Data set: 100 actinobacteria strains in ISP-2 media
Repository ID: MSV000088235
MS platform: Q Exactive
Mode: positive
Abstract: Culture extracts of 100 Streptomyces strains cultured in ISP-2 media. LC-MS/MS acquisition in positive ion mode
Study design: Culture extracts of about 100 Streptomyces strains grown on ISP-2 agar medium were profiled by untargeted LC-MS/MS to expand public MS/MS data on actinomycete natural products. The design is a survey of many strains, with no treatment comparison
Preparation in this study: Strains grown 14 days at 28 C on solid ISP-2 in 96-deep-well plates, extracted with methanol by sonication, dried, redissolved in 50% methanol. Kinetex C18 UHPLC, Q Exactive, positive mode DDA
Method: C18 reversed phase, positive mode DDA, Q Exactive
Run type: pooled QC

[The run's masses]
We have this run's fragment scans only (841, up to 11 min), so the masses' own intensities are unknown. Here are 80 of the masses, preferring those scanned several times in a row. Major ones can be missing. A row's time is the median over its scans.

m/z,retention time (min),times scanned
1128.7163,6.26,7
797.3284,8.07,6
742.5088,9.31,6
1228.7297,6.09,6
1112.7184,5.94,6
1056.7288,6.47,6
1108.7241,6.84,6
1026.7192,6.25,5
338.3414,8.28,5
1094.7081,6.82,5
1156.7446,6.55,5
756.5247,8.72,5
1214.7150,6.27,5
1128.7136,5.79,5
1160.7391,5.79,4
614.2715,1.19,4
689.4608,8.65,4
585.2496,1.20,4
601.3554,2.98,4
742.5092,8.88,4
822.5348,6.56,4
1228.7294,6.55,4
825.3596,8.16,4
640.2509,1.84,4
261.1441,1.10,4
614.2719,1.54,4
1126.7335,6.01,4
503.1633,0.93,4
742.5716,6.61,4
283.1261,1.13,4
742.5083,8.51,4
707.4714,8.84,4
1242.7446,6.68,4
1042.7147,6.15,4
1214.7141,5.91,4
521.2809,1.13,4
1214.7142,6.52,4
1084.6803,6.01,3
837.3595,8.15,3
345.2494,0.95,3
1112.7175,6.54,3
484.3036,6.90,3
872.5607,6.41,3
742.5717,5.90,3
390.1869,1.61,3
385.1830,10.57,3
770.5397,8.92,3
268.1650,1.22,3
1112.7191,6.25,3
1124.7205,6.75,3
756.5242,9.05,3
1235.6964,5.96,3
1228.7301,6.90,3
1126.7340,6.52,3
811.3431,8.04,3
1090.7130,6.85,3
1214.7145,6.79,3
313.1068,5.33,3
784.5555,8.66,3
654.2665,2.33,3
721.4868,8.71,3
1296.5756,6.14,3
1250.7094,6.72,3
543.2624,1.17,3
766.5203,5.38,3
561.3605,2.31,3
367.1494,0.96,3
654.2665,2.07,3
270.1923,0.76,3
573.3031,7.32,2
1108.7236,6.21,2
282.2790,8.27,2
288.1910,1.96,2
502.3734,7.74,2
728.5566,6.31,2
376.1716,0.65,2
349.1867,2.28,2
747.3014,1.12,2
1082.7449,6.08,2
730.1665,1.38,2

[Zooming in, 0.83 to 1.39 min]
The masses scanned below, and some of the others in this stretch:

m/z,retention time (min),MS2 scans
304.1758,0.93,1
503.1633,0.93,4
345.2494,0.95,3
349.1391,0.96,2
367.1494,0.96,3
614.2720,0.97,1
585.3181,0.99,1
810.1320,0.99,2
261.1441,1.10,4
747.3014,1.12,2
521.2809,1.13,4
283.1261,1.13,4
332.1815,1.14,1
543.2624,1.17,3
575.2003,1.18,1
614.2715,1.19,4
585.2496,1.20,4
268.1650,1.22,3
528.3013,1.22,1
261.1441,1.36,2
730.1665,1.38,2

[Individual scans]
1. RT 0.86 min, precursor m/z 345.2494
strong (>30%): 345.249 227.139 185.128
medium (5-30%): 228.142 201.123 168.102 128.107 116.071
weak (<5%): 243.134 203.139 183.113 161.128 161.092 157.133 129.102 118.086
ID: C16H33N4O4+; most likely C16H32N4O4 as [M+H]+. No structure assigned. (p = 0.96).
Structure candidates for C16H32N4O4 [M+H]+, most likely first: CC(=O)NCCCCCNC(=O)CCC(=O)N(O)CCCCCN (in silico): 0.19; something else: 0.81
Assigned peaks: m/z 345.249 precursor; m/z 227.139 C11H19N2O3+ (C5H14N2O lost); m/z 201.123 C9H17N2O3+ (C7H16N2O lost); m/z 185.128 C9H17N2O2+ (C7H16N2O2 lost); m/z 183.113 C9H15N2O2+ (C7H18N2O2 lost); m/z 168.102 C9H14NO2+ (C7H19N3O2 lost); m/z 157.133 C8H17N2O+ (C8H16N2O3 lost); m/z 128.107 C7H14NO+; m/z 118.086 C5H12NO2+; m/z 116.071 C5H10NO2+

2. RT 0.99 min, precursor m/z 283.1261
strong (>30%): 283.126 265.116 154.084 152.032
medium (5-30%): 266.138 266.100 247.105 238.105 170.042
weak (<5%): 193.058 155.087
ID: [M+Na]+ of C11H20N2O5; a weak lead is gamma-Glutamylleucine, CC(C)CC(NC(=O)CCC(N)C(=O)O)C(=O)O or something close to it. (p = 0.54).
Structure candidates for C11H20N2O5 [M+Na]+, most likely first: gamma-Glutamylleucine, CC(C)CC(NC(=O)CCC(N)C(=O)O)C(=O)O: 0.15; gamma-Glu-Ile, CCC(C)C(NC(=O)CCC(N)C(=O)O)C(=O)O: 0.05; something else: 0.80
Assigned peaks: m/z 283.126 precursor; m/z 266.100 C11H17NNaO5+ (NH3 lost); m/z 265.116 C11H18N2NaO4+ (H2O lost); m/z 238.105 C10H17NNaO4+ (CH3NO lost); m/z 170.042 C5H9NNaO4+ (C6H11NO lost); m/z 154.084 C6H13NNaO2+ (C5H7NO3 lost); m/z 152.032 C5H7NNaO3+ (C6H13NO2 lost)

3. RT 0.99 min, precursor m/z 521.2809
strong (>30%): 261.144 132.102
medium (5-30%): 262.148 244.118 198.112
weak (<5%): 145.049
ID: Elutes with scan 2, and together they fit one molecule, C11H20N2O5, as [M+Na]+ there and [2M+H]+ here. So this ion is probably C22H41N4O10+.
Assigned peaks: m/z 261.144 C11H21N2O5+; m/z 244.118 C11H18NO5+; m/z 198.112 C10H16NO3+; m/z 132.102 C6H14NO2+

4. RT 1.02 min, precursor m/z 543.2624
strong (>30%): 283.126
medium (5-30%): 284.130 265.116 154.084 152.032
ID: Elutes with scan 2, and the two masses fit one molecule, C11H20N2O5, as [M+Na]+ there and [2M+Na]+ here. That would make the ion C22H40N4NaO10+.
Assigned peaks: m/z 283.126 C11H20N2NaO5+; m/z 265.116 C11H18N2NaO4+; m/z 154.084 C6H13NNaO2+; m/z 152.032 C5H7NNaO3+

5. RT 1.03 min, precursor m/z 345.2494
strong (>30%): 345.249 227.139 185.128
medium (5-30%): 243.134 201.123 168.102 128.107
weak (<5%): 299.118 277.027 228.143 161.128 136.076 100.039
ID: C16H33N4O4+; most likely C16H32N4O4 as [M+H]+. No structure assigned. (p = 0.97).
Structure candidates for C16H32N4O4 [M+H]+, most likely first: CC(=O)NCCCCCNC(=O)CCC(=O)N(O)CCCCCN (in silico): 0.19; something else: 0.81
Assigned peaks: m/z 345.249 precursor; m/z 243.134 C11H19N2O4+ (C5H14N2 lost); m/z 227.139 C11H19N2O3+ (C5H14N2O lost); m/z 201.123 C9H17N2O3+ (C7H16N2O lost); m/z 185.128 C9H17N2O2+ (C7H16N2O2 lost); m/z 168.102 C9H14NO2+ (C7H19N3O2 lost); m/z 161.128 C7H17N2O2+ (C9H16N2O2 lost); m/z 136.076 C8H10NO+; m/z 128.107 C7H14NO+

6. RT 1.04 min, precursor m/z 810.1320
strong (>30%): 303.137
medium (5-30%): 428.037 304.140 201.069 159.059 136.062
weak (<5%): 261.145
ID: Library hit: Acetyl-CoA; C23H38N7O17P3S; [M+H]+; CC(=O)SCCNC(=O)CCNC(=O)C(O)C(C)(C)COP(=O)(O)OP(=O)(O)OCC1OC(n2cnc3c(N)ncnc32)C(O)C1OP(=O)(O)O. Isomers are not excluded.
Assigned peaks: m/z 159.059 C6H11N2OS+; m/z 136.062 C5H6N5+ protonated adenine

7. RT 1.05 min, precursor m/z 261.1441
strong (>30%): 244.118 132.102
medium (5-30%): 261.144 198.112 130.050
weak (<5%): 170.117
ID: Appears at about the same time as scan 2, and together they fit one molecule, C11H20N2O5, as [M+Na]+ there and [M+H]+ here. So this ion is probably C11H21N2O5+.
Assigned peaks: m/z 261.144 precursor; m/z 244.118 C11H18NO5+ (NH3 lost); m/z 198.112 C10H16NO3+ (CH5NO2 lost); m/z 132.102 C6H14NO2+ (C5H7NO3 lost); m/z 130.050 C5H8NO3+ (C6H13NO2 lost)

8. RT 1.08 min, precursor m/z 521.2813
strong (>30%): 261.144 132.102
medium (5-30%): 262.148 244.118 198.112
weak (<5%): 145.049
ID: Appears at about the same time as scan 2, and the two masses fit one molecule, C11H20N2O5, as [M+Na]+ there and [2M+H]+ here. The ion is then C22H41N4O10+.
Assigned peaks: m/z 261.144 C11H21N2O5+; m/z 244.118 C11H18NO5+; m/z 198.112 C10H16NO3+; m/z 132.102 C6H14NO2+

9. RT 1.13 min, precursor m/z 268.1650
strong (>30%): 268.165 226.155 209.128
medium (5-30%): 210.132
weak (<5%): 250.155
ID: C13H22N3O3+; most likely C13H21N3O3 as [M+H]+. No structure assigned. (p = 0.94).
Structure candidates for C13H21N3O3 [M+H]+, most likely first: CC(=O)NCCCCC1NC(=O)C2CCCN2C1=O (in silico): 0.21; something else: 0.79
Assigned peaks: m/z 268.165 precursor; m/z 226.155 C11H20N3O2+ (C2H2O lost); m/z 209.128 C11H17N2O2+ (C2H5NO lost)

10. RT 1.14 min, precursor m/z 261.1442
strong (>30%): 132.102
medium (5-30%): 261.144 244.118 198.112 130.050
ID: Elutes with scan 2, and the two masses fit one molecule, C11H20N2O5, as [M+Na]+ there and [M+H]+ here. The ion is then C11H21N2O5+.
Assigned peaks: m/z 261.144 precursor; m/z 244.118 C11H18NO5+ (NH3 lost); m/z 198.112 C10H16NO3+ (CH5NO2 lost); m/z 132.102 C6H14NO2+ (C5H7NO3 lost); m/z 130.050 C5H8NO3+ (C6H13NO2 lost)

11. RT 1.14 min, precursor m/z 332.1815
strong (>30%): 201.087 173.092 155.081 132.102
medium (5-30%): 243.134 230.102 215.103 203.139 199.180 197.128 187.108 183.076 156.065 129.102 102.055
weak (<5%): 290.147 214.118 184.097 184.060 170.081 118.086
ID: C14H26N3O6+; most likely C14H25N3O6 as [M+H]+. No structure assigned. (p = 1.00).
Assigned peaks: m/z 243.134 C11H19N2O4+ (C3H7NO2 lost); m/z 230.102 C10H16NO5+ (C4H10N2O lost); m/z 215.103 C9H15N2O4+ (C5H11NO2 lost); m/z 203.139 C9H19N2O3+ (C5H7NO3 lost); m/z 201.087 C8H13N2O4+ (C6H13NO2 lost); m/z 199.180 C11H23N2O+ (C3H3NO5 lost); m/z 197.128 C10H17N2O2+ (C4H9NO4 lost); m/z 187.108 C8H15N2O3+ (C6H11NO3 lost); m/z 183.076 C8H11N2O3+ (C6H15NO3 lost); m/z 173.092 C7H13N2O3+ (C7H13NO3 lost); m/z 170.081 C8H12NO3+ (C6H14N2O3 lost); m/z 156.065 C7H10NO3+ (C7H16N2O3 lost); m/z 155.081 C7H11N2O2+ (C7H15NO4 lost); m/z 132.102 C6H14NO2+; m/z 129.102 C6H13N2O+; m/z 118.086 C5H12NO2+; m/z 102.055 C4H8NO2+

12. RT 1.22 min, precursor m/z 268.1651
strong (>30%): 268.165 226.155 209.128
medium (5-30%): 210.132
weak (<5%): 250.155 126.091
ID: C13H22N3O3+; most likely C13H21N3O3 as [M+H]+. No structure assigned. (p = 0.95).
Structure candidates for C13H21N3O3 [M+H]+, most likely first: CC(=O)NCCCCC1NC(=O)C2CCCN2C1=O (in silico): 0.21; something else: 0.79
Assigned peaks: m/z 268.165 precursor; m/z 226.155 C11H20N3O2+ (C2H2O lost); m/z 209.128 C11H17N2O2+ (C2H5NO lost)

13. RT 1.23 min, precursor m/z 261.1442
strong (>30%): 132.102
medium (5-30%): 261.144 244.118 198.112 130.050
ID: This mass peaks at the same time as that of scan 2, and the two masses fit one molecule, C11H20N2O5, as [M+Na]+ there and [M+H]+ here. So this ion is probably C11H21N2O5+.
Assigned peaks: m/z 261.144 precursor; m/z 244.118 C11H18NO5+ (NH3 lost); m/z 198.112 C10H16NO3+ (CH5NO2 lost); m/z 132.102 C6H14NO2+ (C5H7NO3 lost); m/z 130.050 C5H8NO3+ (C6H13NO2 lost)

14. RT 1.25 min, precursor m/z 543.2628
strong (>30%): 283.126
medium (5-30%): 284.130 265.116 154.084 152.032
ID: This mass peaks at the same time as that of scan 2, and the two masses fit one molecule, C11H20N2O5, as [M+Na]+ there and [2M+Na]+ here. So this ion is probably C22H40N4NaO10+.
Assigned peaks: m/z 283.126 C11H20N2NaO5+; m/z 265.116 C11H18N2NaO4+; m/z 154.084 C6H13NNaO2+; m/z 152.032 C5H7NNaO3+

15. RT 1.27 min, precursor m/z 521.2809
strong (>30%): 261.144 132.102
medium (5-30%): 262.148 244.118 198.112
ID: This mass peaks at the same time as that of scan 2, and the two masses fit one molecule, C11H20N2O5, as [M+Na]+ there and [2M+H]+ here. So this ion is probably C22H41N4O10+.
Assigned peaks: m/z 261.144 C11H21N2O5+; m/z 244.118 C11H18NO5+; m/z 198.112 C10H16NO3+; m/z 132.102 C6H14NO2+

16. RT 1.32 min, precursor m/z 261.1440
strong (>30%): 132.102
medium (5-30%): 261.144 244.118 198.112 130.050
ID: Ion formula C11H21N2O5+; adduct and structure open. (p = 1.00).
Assigned peaks: m/z 261.144 precursor; m/z 244.118 C11H18NO5+ (NH3 lost); m/z 198.112 C10H16NO3+ (CH5NO2 lost); m/z 132.102 C6H14NO2+ (C5H7NO3 lost); m/z 130.050 C5H8NO3+ (C6H13NO2 lost)

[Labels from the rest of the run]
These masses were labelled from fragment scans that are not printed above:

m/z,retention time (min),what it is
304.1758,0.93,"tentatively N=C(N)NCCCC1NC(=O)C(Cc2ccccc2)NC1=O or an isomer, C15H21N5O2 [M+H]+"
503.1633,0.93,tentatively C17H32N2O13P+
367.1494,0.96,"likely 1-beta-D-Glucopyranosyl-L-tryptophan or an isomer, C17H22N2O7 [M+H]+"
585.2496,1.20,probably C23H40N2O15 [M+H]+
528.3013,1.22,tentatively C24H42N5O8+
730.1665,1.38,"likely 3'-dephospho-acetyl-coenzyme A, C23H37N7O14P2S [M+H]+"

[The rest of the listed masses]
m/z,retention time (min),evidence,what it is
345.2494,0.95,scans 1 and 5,probably C16H32N4O4 [M+H]+
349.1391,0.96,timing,probably [M+H-H2O]+ of the molecule that gives 367.1494 (likely 1-beta-D-Glucopyranosyl-L-tryptophan or an isomer)
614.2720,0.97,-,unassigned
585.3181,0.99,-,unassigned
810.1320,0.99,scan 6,"putatively Acetyl-CoA, C23H38N7O17P3S [M+H]+"
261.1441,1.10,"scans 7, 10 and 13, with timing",probably [M+H]+ of the molecule that gives 283.1261 (tentatively gamma-Glutamylleucine or an isomer)
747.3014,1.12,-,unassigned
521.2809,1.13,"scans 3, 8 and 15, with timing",probably [2M+H]+ of the molecule that gives 283.1261 (tentatively gamma-Glutamylleucine or an isomer)
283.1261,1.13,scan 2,"tentatively gamma-Glutamylleucine or an isomer, C11H20N2O5 [M+Na]+"
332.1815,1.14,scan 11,probably C14H25N3O6 [M+H]+
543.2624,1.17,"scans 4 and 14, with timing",probably [2M+Na]+ of the molecule that gives 283.1261 (tentatively gamma-Glutamylleucine or an isomer)
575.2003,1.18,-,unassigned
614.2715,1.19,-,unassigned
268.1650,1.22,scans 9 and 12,probably C13H21N3O3 [M+H]+
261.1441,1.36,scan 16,C11H21N2O5+

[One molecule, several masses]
- At 0.96 min, 2 masses probably come from one molecule, likely 1-beta-D-Glucopyranosyl-L-tryptophan or an isomer (C17H22N2O7): 367.1494 [M+H]+ and 349.1391 [M+H-H2O]+.
- At 1.13 min, 4 masses probably come from one molecule, tentatively gamma-Glutamylleucine or an isomer (C11H20N2O5): 283.1261 [M+Na]+, 261.1441 [M+H]+, 521.2809 [2M+H]+ and 543.2624 [2M+Na]+.